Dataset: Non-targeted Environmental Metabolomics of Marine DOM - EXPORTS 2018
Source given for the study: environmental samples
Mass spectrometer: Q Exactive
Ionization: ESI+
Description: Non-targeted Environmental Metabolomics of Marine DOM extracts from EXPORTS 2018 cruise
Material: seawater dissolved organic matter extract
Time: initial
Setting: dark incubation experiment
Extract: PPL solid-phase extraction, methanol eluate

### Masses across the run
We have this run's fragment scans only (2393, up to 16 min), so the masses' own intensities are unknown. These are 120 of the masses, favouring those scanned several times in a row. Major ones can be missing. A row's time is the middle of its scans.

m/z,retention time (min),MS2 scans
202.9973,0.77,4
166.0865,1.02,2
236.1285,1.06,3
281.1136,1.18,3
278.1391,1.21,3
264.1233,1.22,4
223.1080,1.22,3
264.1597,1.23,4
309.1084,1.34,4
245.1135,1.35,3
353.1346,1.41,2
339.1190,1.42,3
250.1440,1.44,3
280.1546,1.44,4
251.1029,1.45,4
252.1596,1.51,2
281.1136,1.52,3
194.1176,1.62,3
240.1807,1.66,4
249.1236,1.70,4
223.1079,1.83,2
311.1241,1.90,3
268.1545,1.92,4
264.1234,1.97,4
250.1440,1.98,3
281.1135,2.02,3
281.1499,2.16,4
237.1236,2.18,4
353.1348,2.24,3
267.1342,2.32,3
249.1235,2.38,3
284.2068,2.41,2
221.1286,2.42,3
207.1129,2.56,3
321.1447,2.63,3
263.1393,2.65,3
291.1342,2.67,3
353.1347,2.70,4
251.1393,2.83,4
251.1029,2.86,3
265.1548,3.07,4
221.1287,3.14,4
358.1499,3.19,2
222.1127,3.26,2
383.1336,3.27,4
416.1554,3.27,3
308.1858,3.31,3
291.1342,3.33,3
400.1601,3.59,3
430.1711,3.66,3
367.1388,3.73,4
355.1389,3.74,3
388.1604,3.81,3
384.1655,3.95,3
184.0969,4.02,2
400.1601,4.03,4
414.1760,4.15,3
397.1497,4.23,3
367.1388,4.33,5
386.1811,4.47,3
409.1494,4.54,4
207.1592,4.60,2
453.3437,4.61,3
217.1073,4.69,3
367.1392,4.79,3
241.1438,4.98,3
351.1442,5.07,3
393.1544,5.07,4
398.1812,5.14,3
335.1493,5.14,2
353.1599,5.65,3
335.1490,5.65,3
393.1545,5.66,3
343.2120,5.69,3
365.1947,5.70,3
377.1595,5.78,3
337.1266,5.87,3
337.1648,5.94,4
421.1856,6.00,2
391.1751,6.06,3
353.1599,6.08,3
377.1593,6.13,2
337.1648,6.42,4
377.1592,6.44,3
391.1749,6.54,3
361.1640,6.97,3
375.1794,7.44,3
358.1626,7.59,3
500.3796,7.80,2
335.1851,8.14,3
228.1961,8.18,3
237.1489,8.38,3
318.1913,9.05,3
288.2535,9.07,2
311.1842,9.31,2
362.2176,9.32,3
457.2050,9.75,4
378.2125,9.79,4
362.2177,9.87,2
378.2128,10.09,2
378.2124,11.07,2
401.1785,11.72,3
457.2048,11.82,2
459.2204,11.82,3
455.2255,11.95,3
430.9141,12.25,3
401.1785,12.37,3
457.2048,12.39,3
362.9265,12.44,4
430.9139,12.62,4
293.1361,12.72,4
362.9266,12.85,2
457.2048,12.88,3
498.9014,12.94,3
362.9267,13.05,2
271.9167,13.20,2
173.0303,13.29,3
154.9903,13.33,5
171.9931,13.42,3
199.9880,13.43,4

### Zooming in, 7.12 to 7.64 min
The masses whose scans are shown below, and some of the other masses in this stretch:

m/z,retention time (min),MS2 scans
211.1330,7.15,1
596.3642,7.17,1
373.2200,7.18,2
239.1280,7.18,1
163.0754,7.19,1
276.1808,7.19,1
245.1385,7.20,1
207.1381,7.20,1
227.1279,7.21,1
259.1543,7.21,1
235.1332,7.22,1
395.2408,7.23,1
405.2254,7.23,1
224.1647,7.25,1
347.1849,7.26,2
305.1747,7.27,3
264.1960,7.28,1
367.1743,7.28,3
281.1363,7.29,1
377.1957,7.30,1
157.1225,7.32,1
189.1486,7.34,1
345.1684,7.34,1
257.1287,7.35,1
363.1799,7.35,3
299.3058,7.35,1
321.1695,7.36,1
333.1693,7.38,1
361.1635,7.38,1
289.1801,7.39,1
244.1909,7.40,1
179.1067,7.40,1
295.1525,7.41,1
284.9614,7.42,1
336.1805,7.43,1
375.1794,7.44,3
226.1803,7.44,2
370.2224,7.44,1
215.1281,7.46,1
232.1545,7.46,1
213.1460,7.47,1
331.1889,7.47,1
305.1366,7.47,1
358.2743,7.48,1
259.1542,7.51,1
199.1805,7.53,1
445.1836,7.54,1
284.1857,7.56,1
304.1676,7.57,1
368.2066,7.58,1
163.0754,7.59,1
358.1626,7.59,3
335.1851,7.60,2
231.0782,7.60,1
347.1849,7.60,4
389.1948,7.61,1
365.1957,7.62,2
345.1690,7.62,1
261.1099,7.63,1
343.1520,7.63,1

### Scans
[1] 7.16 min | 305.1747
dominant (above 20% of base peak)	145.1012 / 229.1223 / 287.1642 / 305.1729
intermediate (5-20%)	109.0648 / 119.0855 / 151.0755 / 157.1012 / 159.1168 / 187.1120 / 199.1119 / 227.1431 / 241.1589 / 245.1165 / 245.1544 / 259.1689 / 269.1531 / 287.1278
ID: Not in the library, but it fragments like parthenolide (C=C1C(=O)OC2C1CCC(C)=CCCC1(C)OC21) offset by +56.0262 = +C3H4O. Likely C18H24O4, observed as [M+H]+. The scaffold is a hypothesis.
Peak assignments:
- 305.1729: C18H25O4+ (precursor)
- 287.1642: C18H23O3+
- 269.1531: C18H21O2+
- 259.1689: C17H23O2+
- 245.1544: C16H21O2+
- 245.1165: C15H17O3+
- 241.1589: C17H21O+
- 229.1223: C15H17O2+
- 227.1431: C16H19O+
- 199.1119: C14H15O+
- 187.1120: C13H15O+
- 159.1168: C12H15+
- 157.1012: C12H13+
- 151.0755: C9H11O2+
- 145.1012: C11H13+
- 119.0855: C9H11+
- 109.0648: C7H9O+

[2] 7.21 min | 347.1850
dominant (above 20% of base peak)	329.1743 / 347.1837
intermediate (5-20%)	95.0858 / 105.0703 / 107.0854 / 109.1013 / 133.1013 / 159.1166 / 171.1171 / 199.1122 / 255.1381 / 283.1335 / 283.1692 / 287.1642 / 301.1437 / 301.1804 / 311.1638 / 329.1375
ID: Composition C20H27O5+; not identified further. Estimated probability 0.96.
Peak assignments:
- 347.1837: C20H27O5+ (precursor)
- 329.1743: C20H25O4+
- 311.1638: C20H23O3+
- 301.1804: C19H25O3+
- 301.1437: C18H21O4+
- 287.1642: C18H23O3+
- 283.1692: C19H23O2+
- 283.1335: C18H19O3+
- 255.1381: C17H19O2+
- 199.1122: C14H15O+
- 171.1171: C13H15+
- 159.1166: C12H15+
- 133.1013: C10H13+
- 109.1013: C8H13+
- 107.0854: C8H11+
- 105.0703: C8H9+
- 95.0858: C7H11+

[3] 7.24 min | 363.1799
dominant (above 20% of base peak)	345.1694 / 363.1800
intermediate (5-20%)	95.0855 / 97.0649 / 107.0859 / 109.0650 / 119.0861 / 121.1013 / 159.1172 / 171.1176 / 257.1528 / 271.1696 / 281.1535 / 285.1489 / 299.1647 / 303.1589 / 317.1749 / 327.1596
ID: C20H27O6+; most likely C20H26O6 as [M+H]+. No structure assigned. Estimated probability 0.90.
Peak assignments:
- 363.1800: C20H27O6+ (precursor)
- 345.1694: C20H25O5+
- 327.1596: C20H23O4+
- 317.1749: C19H25O4+
- 303.1589: C18H23O4+
- 299.1647: C19H23O3+
- 285.1489: C18H21O3+
- 281.1535: C19H21O2+
- 271.1696: C18H23O2+
- 171.1176: C13H15+
- 159.1172: C12H15+
- 121.1013: C9H13+
- 119.0861: C9H11+
- 109.0650: C7H9O+
- 107.0859: C8H11+
- 97.0649: C6H9O+
- 95.0855: C7H11+

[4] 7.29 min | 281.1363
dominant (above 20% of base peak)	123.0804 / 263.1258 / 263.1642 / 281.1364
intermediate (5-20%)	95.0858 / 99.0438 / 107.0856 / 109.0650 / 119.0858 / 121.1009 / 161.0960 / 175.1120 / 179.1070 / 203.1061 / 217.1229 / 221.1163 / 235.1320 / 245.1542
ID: Composition C13H22NaO5+; not identified further. This ion alone may not settle the call. Estimated probability 0.96.
Peak assignments:
- 281.1364: C13H22NaO5+ (precursor)
- 263.1258: C13H20NaO4+
- 203.1061: C13H15O2+
- 179.1070: C11H15O2+
- 175.1120: C12H15O+
- 161.0960: C11H13O+
- 121.1009: C9H13+
- 119.0858: C9H11+
- 109.0650: C7H9O+
- 107.0856: C8H11+
- 99.0438: C5H7O2+
- 95.0858: C7H11+

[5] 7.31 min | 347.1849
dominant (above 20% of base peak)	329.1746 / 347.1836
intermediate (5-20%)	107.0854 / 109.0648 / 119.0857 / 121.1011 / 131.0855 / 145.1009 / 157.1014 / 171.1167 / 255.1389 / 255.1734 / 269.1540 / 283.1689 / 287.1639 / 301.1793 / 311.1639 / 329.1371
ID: Composition C20H27O5+; not identified further. Estimated probability 1.00.
Peak assignments:
- 347.1836: C20H27O5+ (precursor)
- 329.1746: C20H25O4+
- 311.1639: C20H23O3+
- 301.1793: C19H25O3+
- 287.1639: C18H23O3+
- 283.1689: C19H23O2+
- 269.1540: C18H21O2+
- 255.1389: C17H19O2+
- 171.1167: C13H15+
- 157.1014: C12H13+
- 145.1009: C11H13+
- 131.0855: C10H11+
- 121.1011: C9H13+
- 119.0857: C9H11+
- 109.0648: C7H9O+
- 107.0854: C8H11+

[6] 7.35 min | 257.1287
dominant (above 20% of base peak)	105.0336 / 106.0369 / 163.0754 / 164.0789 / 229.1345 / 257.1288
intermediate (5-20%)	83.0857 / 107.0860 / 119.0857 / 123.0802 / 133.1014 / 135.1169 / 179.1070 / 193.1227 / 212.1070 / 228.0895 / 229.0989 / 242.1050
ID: Composition C15H17N2O2+; not identified further.

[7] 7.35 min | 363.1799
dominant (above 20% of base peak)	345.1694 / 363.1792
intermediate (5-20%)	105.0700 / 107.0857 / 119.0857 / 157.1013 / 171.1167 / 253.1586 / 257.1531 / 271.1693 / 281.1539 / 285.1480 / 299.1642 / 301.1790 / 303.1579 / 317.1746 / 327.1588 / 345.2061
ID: C20H27O6+; most likely C20H26O6 as [M+H]+. No structure assigned. Estimated probability 0.87.
Peak assignments:
- 363.1792: C20H27O6+ (precursor)
- 345.1694: C20H25O5+
- 327.1588: C20H23O4+
- 317.1746: C19H25O4+
- 299.1642: C19H23O3+
- 285.1480: C18H21O3+
- 281.1539: C19H21O2+
- 271.1693: C18H23O2+
- 257.1531: C17H21O2+
- 253.1586: C18H21O+
- 171.1167: C13H15+
- 157.1013: C12H13+
- 119.0857: C9H11+
- 107.0857: C8H11+
- 105.0700: C8H9+

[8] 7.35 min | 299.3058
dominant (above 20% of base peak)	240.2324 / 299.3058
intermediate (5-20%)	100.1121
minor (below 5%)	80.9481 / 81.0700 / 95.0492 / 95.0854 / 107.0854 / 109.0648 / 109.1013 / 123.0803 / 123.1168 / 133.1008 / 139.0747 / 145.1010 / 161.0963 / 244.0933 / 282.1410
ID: C18H39N2O+; most likely C18H38N2O as [M+H]+. No structure assigned. Estimated probability 0.75.
Peak assignments:
- 299.3058: C18H39N2O+ (precursor)
- 240.2324: C15H30NO+
- 123.1168: C9H15+
- 100.1121: C6H14N+
- 81.0700: C6H9+

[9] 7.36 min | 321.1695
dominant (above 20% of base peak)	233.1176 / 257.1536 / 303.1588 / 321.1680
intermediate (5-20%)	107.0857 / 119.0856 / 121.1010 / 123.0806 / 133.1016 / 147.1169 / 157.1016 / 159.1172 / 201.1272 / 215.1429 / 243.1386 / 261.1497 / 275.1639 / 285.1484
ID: Composition C18H25O5+; not identified further. Estimated probability 1.00.
Peak assignments:
- 321.1680: C18H25O5+ (precursor)
- 303.1588: C18H23O4+
- 285.1484: C18H21O3+
- 275.1639: C17H23O3+
- 261.1497: C16H21O3+
- 257.1536: C17H21O2+
- 243.1386: C16H19O2+
- 233.1176: C14H17O3+
- 215.1429: C15H19O+
- 201.1272: C14H17O+
- 159.1172: C12H15+
- 157.1016: C12H13+
- 147.1169: C11H15+
- 133.1016: C10H13+
- 121.1010: C9H13+
- 119.0856: C9H11+
- 107.0857: C8H11+

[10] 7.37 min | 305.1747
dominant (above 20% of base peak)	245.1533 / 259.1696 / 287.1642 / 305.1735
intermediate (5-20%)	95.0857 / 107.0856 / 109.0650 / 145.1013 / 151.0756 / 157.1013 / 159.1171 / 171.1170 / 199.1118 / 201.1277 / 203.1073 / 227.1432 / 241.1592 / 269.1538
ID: Composition C18H25O4+; not identified further. Estimated probability 1.00.
Peak assignments:
- 305.1735: C18H25O4+ (precursor)
- 287.1642: C18H23O3+
- 269.1538: C18H21O2+
- 259.1696: C17H23O2+
- 245.1533: C16H21O2+
- 241.1592: C17H21O+
- 227.1432: C16H19O+
- 203.1073: C13H15O2+
- 201.1277: C14H17O+
- 199.1118: C14H15O+
- 171.1170: C13H15+
- 159.1171: C12H15+
- 157.1013: C12H13+
- 151.0756: C9H11O2+
- 145.1013: C11H13+
- 109.0650: C7H9O+
- 107.0856: C8H11+
- 95.0857: C7H11+

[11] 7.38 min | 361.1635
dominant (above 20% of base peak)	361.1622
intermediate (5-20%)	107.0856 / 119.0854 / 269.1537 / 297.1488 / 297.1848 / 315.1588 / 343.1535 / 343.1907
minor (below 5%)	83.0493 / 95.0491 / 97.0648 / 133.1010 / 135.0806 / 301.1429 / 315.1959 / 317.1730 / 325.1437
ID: Neutral losses: H2O to 343.1535, CO2 to 317.1730, CH2O2 to 315.1588, C2H4O2 to 301.1429. Small ions: 135.0806 C9H11O+, 133.1010 C10H13+, 119.0854 C9H11+, 107.0856 C8H11+, 97.0648 C6H9O+, 95.0491 C6H7O+, 83.0493 C5H7O+. Formula: undetermined. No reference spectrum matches.

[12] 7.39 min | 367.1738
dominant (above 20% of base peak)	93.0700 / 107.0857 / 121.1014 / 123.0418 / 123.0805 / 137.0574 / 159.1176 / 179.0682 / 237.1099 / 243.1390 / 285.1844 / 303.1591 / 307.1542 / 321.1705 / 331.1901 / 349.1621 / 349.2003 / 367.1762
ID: Neutral losses: H2O to 349.1621. Small ions: 121.1014 C9H13+, 107.0857 C8H11+, 93.0700 C7H9+. Formula candidates: C17H28NaO7+ 0.14. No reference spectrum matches.

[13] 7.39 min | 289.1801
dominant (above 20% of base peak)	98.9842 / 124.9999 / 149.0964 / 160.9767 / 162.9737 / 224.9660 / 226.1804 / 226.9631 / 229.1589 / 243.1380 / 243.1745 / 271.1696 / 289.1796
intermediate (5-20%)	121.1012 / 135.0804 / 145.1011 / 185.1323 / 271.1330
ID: Best ion formula, uncertain: C18H25O3+. Estimated probability 0.81.
Peak assignments:
- 289.1796: C18H25O3+ (precursor)
- 271.1696: C18H23O2+
- 243.1745: C17H23O+
- 243.1380: C16H19O2+
- 229.1589: C16H21O+
- 185.1323: C14H17+
- 149.0964: C10H13O+
- 145.1011: C11H13+
- 135.0804: C9H11O+
- 121.1012: C9H13+

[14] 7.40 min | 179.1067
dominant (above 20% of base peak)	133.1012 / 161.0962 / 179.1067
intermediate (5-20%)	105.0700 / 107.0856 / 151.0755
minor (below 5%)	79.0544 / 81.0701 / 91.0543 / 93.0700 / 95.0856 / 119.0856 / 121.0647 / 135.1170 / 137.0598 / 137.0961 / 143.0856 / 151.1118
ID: Composition C11H15O2+; not identified further. Estimated probability 1.00.
Peak assignments:
- 179.1067: C11H15O2+ (precursor)
- 161.0962: C11H13O+
- 151.1118: C10H15O+
- 151.0755: C9H11O2+
- 143.0856: C11H11+
- 137.0961: C9H13O+
- 137.0598: C8H9O2+
- 135.1170: C10H15+
- 133.1012: C10H13+
- 119.0856: C9H11+
- 107.0856: C8H11+
- 105.0700: C8H9+
- 93.0700: C7H9+
- 91.0543: C7H7+
- 81.0701: C6H9+

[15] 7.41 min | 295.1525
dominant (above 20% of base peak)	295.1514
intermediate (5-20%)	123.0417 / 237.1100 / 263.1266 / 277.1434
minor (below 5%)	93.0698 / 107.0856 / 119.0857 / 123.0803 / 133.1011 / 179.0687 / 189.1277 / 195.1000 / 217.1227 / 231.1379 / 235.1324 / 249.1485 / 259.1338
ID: Best ion formula, uncertain: C14H24NaO5+. A better scan would help confirm this. Estimated probability 0.69.
Peak assignments:
- 295.1514: C14H24NaO5+ (precursor)
- 263.1266: C13H20NaO4+
- 237.1100: C11H18NaO4+
- 235.1324: C14H19O3+
- 217.1227: C14H17O2+
- 195.1000: C9H16NaO3+
- 189.1277: C13H17O+
- 179.0687: C8H12NaO3+
- 133.1011: C10H13+
- 123.0417: C5H8NaO2+
- 119.0857: C9H11+
- 107.0856: C8H11+
- 93.0698: C7H9+

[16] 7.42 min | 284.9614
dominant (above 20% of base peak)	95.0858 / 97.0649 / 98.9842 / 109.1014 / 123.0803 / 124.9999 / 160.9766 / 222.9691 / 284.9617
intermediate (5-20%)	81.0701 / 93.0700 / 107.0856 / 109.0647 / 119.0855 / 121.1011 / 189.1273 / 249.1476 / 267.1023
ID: [M+H]+ of C6H12Cl3O4P; a weak lead is Tris(2-chloroethyl) phosphate, O=P(OCCCl)(OCCCl)OCCCl or something close to it. Estimated probability 0.54.
Chance of each structure for C6H12Cl3O4P [M+H]+:
- 0.17 Tris(2-chloroethyl) phosphate, O=P(OCCCl)(OCCCl)OCCCl
- 0.83 something else
Peak assignments:
- 284.9617: C6H13Cl3O4P+ (precursor)
- 97.0649: C6H9O+
- 81.0701: C6H9+

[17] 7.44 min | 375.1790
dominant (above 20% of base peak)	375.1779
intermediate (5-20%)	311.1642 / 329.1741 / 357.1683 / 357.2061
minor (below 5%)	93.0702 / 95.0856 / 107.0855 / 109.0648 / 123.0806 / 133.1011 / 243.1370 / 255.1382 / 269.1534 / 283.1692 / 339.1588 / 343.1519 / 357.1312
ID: Neutral losses: H2O to 357.1683, CH4O to 343.1519, CH2O2 to 329.1741, CH2O2 + H2O to 311.1642. Small ions: 133.1011 C10H13+, 109.0648 C7H9O+, 107.0855 C8H11+, 95.0856 C7H11+, 93.0702 C7H9+. Formula: undetermined. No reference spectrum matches.

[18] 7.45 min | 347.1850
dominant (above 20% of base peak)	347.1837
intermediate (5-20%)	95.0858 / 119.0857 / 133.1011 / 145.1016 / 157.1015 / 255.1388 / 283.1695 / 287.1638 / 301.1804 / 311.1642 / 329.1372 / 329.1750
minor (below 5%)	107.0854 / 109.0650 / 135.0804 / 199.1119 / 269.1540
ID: Composition C20H27O5+; not identified further. Estimated probability 0.97.
Peak assignments:
- 347.1837: C20H27O5+ (precursor)
- 329.1750: C20H25O4+
- 311.1642: C20H23O3+
- 301.1804: C19H25O3+
- 287.1638: C18H23O3+
- 283.1695: C19H23O2+
- 269.1540: C18H21O2+
- 255.1388: C17H19O2+
- 199.1119: C14H15O+
- 157.1015: C12H13+
- 145.1016: C11H13+
- 135.0804: C9H11O+
- 133.1011: C10H13+
- 119.0857: C9H11+
- 109.0650: C7H9O+
- 107.0854: C8H11+
- 95.0858: C7H11+

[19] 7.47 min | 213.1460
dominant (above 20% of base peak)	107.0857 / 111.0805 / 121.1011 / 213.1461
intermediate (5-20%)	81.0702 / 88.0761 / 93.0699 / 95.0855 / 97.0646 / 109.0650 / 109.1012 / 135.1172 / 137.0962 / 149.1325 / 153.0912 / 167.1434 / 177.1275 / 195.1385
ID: Small ions: 153.0912 C9H13O2+, 137.0962 C9H13O+. Formula: undetermined. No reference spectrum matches.

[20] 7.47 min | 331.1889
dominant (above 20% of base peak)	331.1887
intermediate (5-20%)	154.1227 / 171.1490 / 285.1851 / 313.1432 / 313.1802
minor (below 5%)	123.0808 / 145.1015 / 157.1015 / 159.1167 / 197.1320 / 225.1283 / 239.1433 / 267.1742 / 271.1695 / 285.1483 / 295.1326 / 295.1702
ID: Small ions: 171.1490 C9H19N2O+, 159.1167 C12H15+, 157.1015 C12H13+, 154.1227 C9H16NO+, 145.1015 C11H13+. Formula: undetermined. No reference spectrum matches.

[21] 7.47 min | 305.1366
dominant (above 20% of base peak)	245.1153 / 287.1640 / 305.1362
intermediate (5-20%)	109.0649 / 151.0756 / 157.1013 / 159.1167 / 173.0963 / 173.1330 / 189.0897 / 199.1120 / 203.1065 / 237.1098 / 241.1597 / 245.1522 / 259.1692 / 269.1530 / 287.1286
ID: C15H22NaO5+; most likely C15H22O5 as [M+Na]+. No structure assigned. Estimated probability 0.75.
Peak assignments:
- 305.1362: C15H22NaO5+ (precursor)
- 245.1153: C13H18NaO3+
- 237.1098: C11H18NaO4+
- 203.1065: C13H15O2+
- 199.1120: C14H15O+
- 189.0897: C10H14NaO2+
- 173.1330: C13H17+
- 173.0963: C12H13O+
- 159.1167: C12H15+
- 157.1013: C12H13+
- 151.0756: C9H11O2+
- 109.0649: C7H9O+

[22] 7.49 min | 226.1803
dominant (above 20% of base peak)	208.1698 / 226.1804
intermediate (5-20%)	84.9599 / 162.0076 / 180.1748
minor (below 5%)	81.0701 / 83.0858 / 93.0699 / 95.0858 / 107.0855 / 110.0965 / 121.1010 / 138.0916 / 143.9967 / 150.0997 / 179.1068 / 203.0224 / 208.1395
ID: C13H24NO2+; most likely C13H23NO2 as [M+H]+. No structure assigned. Estimated probability 0.81.
Peak assignments:
- 226.1804: C13H24NO2+ (precursor)
- 208.1698: C13H22NO+
- 180.1748: C12H22N+
- 138.0916: C8H12NO+
- 121.1010: C9H13+
- 110.0965: C7H12N+
- 107.0855: C8H11+
- 95.0858: C7H11+
- 93.0699: C7H9+
- 83.0858: C6H11+
- 81.0701: C6H9+

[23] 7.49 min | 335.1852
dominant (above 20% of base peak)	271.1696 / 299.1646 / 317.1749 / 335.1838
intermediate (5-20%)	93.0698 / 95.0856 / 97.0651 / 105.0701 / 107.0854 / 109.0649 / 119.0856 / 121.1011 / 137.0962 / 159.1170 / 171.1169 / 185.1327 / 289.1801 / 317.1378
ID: Composition C19H27O5+; not identified further. Estimated probability 1.00.
Peak assignments:
- 335.1838: C19H27O5+ (precursor)
- 317.1749: C19H25O4+
- 299.1646: C19H23O3+
- 289.1801: C18H25O3+
- 271.1696: C18H23O2+
- 185.1327: C14H17+
- 171.1169: C13H15+
- 159.1170: C12H15+
- 137.0962: C9H13O+
- 121.1011: C9H13+
- 119.0856: C9H11+
- 109.0649: C7H9O+
- 107.0854: C8H11+
- 105.0701: C8H9+
- 97.0651: C6H9O+
- 95.0856: C7H11+
- 93.0698: C7H9+

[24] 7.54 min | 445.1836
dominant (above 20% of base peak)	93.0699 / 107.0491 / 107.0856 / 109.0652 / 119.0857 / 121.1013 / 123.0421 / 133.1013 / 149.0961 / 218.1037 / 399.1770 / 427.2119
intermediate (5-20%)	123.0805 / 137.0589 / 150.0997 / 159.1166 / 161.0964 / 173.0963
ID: Neutral losses: CH2O2 to 399.1770. Small ions: 159.1166 C12H15+, 149.0961 C10H13O+, 133.1013 C10H13+, 121.1013 C9H13+, 119.0857 C9H11+, 109.0652 C7H9O+, 107.0856 C8H11+, 107.0491 C7H7O+, 93.0699 C7H9+. Formula: undetermined. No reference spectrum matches.

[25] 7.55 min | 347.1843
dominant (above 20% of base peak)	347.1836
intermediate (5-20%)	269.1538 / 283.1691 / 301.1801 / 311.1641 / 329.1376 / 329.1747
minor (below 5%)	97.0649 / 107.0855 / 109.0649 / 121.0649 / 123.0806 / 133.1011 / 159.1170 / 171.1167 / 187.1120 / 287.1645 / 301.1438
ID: Best ion formula, uncertain: C20H27O5+. A better scan would help confirm this. Estimated probability 0.86.
Peak assignments:
- 347.1836: C20H27O5+ (precursor)
- 329.1747: C20H25O4+
- 311.1641: C20H23O3+
- 301.1801: C19H25O3+
- 301.1438: C18H21O4+
- 287.1645: C18H23O3+
- 283.1691: C19H23O2+
- 269.1538: C18H21O2+
- 187.1120: C13H15O+
- 171.1167: C13H15+
- 159.1170: C12H15+
- 133.1011: C10H13+
- 121.0649: C8H9O+
- 109.0649: C7H9O+
- 107.0855: C8H11+
- 97.0649: C6H9O+

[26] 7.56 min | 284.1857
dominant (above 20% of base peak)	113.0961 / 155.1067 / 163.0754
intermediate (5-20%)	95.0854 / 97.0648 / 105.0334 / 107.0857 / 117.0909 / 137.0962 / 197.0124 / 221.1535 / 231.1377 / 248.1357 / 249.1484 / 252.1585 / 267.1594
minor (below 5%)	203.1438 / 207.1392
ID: C15H26NO4+; most likely C15H22O4 as [M+NH4]+. No structure assigned. Estimated probability 0.89.
Peak assignments:
- 267.1594: C15H23O4+
- 249.1484: C15H21O3+
- 231.1377: C15H19O2+
- 221.1535: C14H21O2+
- 203.1438: C14H19O+
- 155.1067: C9H15O2+
- 137.0962: C9H13O+
- 117.0909: C6H13O2+
- 113.0961: C7H13O+
- 107.0857: C8H11+
- 105.0334: C7H5O+
- 97.0648: C6H9O+
- 95.0854: C7H11+

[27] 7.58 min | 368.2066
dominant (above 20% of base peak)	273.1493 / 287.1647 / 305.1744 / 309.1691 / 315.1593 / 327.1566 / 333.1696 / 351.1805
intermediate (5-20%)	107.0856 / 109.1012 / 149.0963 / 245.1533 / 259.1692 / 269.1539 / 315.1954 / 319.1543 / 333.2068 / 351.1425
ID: C19H30NO6+; most likely C19H26O6 as [M+NH4]+. No structure assigned. Estimated probability 0.95.
Peak assignments:
- 351.1805: C19H27O6+
- 333.1696: C19H25O5+
- 319.1543: C18H23O5+
- 315.1593: C19H23O4+
- 309.1691: C17H25O5+
- 305.1744: C18H25O4+
- 287.1647: C18H23O3+
- 273.1493: C17H21O3+
- 269.1539: C18H21O2+
- 259.1692: C17H23O2+
- 245.1533: C16H21O2+
- 149.0963: C10H13O+
- 109.1012: C8H13+
- 107.0856: C8H11+

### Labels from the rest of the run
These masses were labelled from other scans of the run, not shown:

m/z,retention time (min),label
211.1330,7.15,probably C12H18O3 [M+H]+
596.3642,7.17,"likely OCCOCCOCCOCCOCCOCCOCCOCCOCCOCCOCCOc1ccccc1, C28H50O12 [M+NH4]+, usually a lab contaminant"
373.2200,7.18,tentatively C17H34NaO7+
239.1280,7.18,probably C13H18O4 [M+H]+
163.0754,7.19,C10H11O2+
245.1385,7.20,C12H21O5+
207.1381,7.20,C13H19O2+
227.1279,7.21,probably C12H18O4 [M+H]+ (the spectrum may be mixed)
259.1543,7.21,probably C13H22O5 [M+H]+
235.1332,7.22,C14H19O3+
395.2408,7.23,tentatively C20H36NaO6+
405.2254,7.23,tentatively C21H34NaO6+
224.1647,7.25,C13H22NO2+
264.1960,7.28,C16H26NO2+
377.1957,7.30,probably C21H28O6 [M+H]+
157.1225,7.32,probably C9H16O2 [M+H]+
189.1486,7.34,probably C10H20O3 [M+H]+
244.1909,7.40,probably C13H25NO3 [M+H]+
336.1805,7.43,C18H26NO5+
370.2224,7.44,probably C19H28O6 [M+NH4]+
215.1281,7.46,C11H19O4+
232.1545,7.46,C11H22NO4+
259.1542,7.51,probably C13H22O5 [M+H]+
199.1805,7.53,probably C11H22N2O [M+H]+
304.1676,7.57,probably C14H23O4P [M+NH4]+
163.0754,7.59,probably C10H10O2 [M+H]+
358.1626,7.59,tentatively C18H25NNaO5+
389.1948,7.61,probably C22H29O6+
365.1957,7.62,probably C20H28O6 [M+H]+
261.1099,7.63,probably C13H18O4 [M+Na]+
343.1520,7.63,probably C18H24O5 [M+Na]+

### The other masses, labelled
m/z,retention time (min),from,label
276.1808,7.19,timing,probably [M+NH4]+ of the molecule that gives 259.1543 (C13H22O5)
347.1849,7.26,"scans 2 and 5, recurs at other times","C20H27O5+ (perhaps background, or a peak's tail)"
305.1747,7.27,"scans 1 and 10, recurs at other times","probably C18H24O4 [M+H]+ (perhaps background, or a peak's tail)"
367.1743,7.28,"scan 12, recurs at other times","not assigned (perhaps background, or a peak's tail)"
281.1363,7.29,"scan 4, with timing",probably [M+Na]+ of the molecule that gives 259.1543 (C13H22O5)
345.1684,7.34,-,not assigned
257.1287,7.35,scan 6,probably C15H17N2O2+
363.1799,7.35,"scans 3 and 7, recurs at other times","probably C20H26O6 [M+H]+ (perhaps background, or a peak's tail)"
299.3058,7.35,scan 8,probably C18H38N2O [M+H]+
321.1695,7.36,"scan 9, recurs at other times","C18H25O5+ (perhaps background, or a peak's tail)"
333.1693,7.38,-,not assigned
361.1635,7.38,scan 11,not assigned
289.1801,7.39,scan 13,tentatively C18H25O3+
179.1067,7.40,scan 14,C11H15O2+
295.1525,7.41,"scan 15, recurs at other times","tentatively C14H24NaO5+ (perhaps background, or a peak's tail)"
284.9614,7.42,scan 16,"tentatively Tris(2-chloroethyl) phosphate or an isomer, C6H12Cl3O4P [M+H]+, usually a lab contaminant"
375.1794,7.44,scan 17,not assigned
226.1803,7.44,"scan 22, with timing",probably [M+H-H2O]+ of the molecule that gives 244.1909 (C13H25NO3)
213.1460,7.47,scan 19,not assigned
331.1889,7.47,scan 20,not assigned
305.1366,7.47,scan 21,probably C15H22O5 [M+Na]+
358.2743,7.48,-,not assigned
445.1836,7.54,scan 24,not assigned
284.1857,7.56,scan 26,probably C15H22O4 [M+NH4]+
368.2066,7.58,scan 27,probably C19H26O6 [M+NH4]+
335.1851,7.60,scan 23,C19H27O5+
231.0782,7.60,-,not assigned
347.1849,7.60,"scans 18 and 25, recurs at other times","C20H27O5+ (perhaps background, or a peak's tail)"
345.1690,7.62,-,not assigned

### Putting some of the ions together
- At 7.21 min, 3 masses probably come from one molecule, C13H22O5: 259.1543 [M+H]+, 281.1363 [M+Na]+ and 276.1808 [M+NH4]+.
- At 7.40 min, 2 masses probably come from one molecule, C13H25NO3: 244.1909 [M+H]+ and 226.1803 [M+H-H2O]+.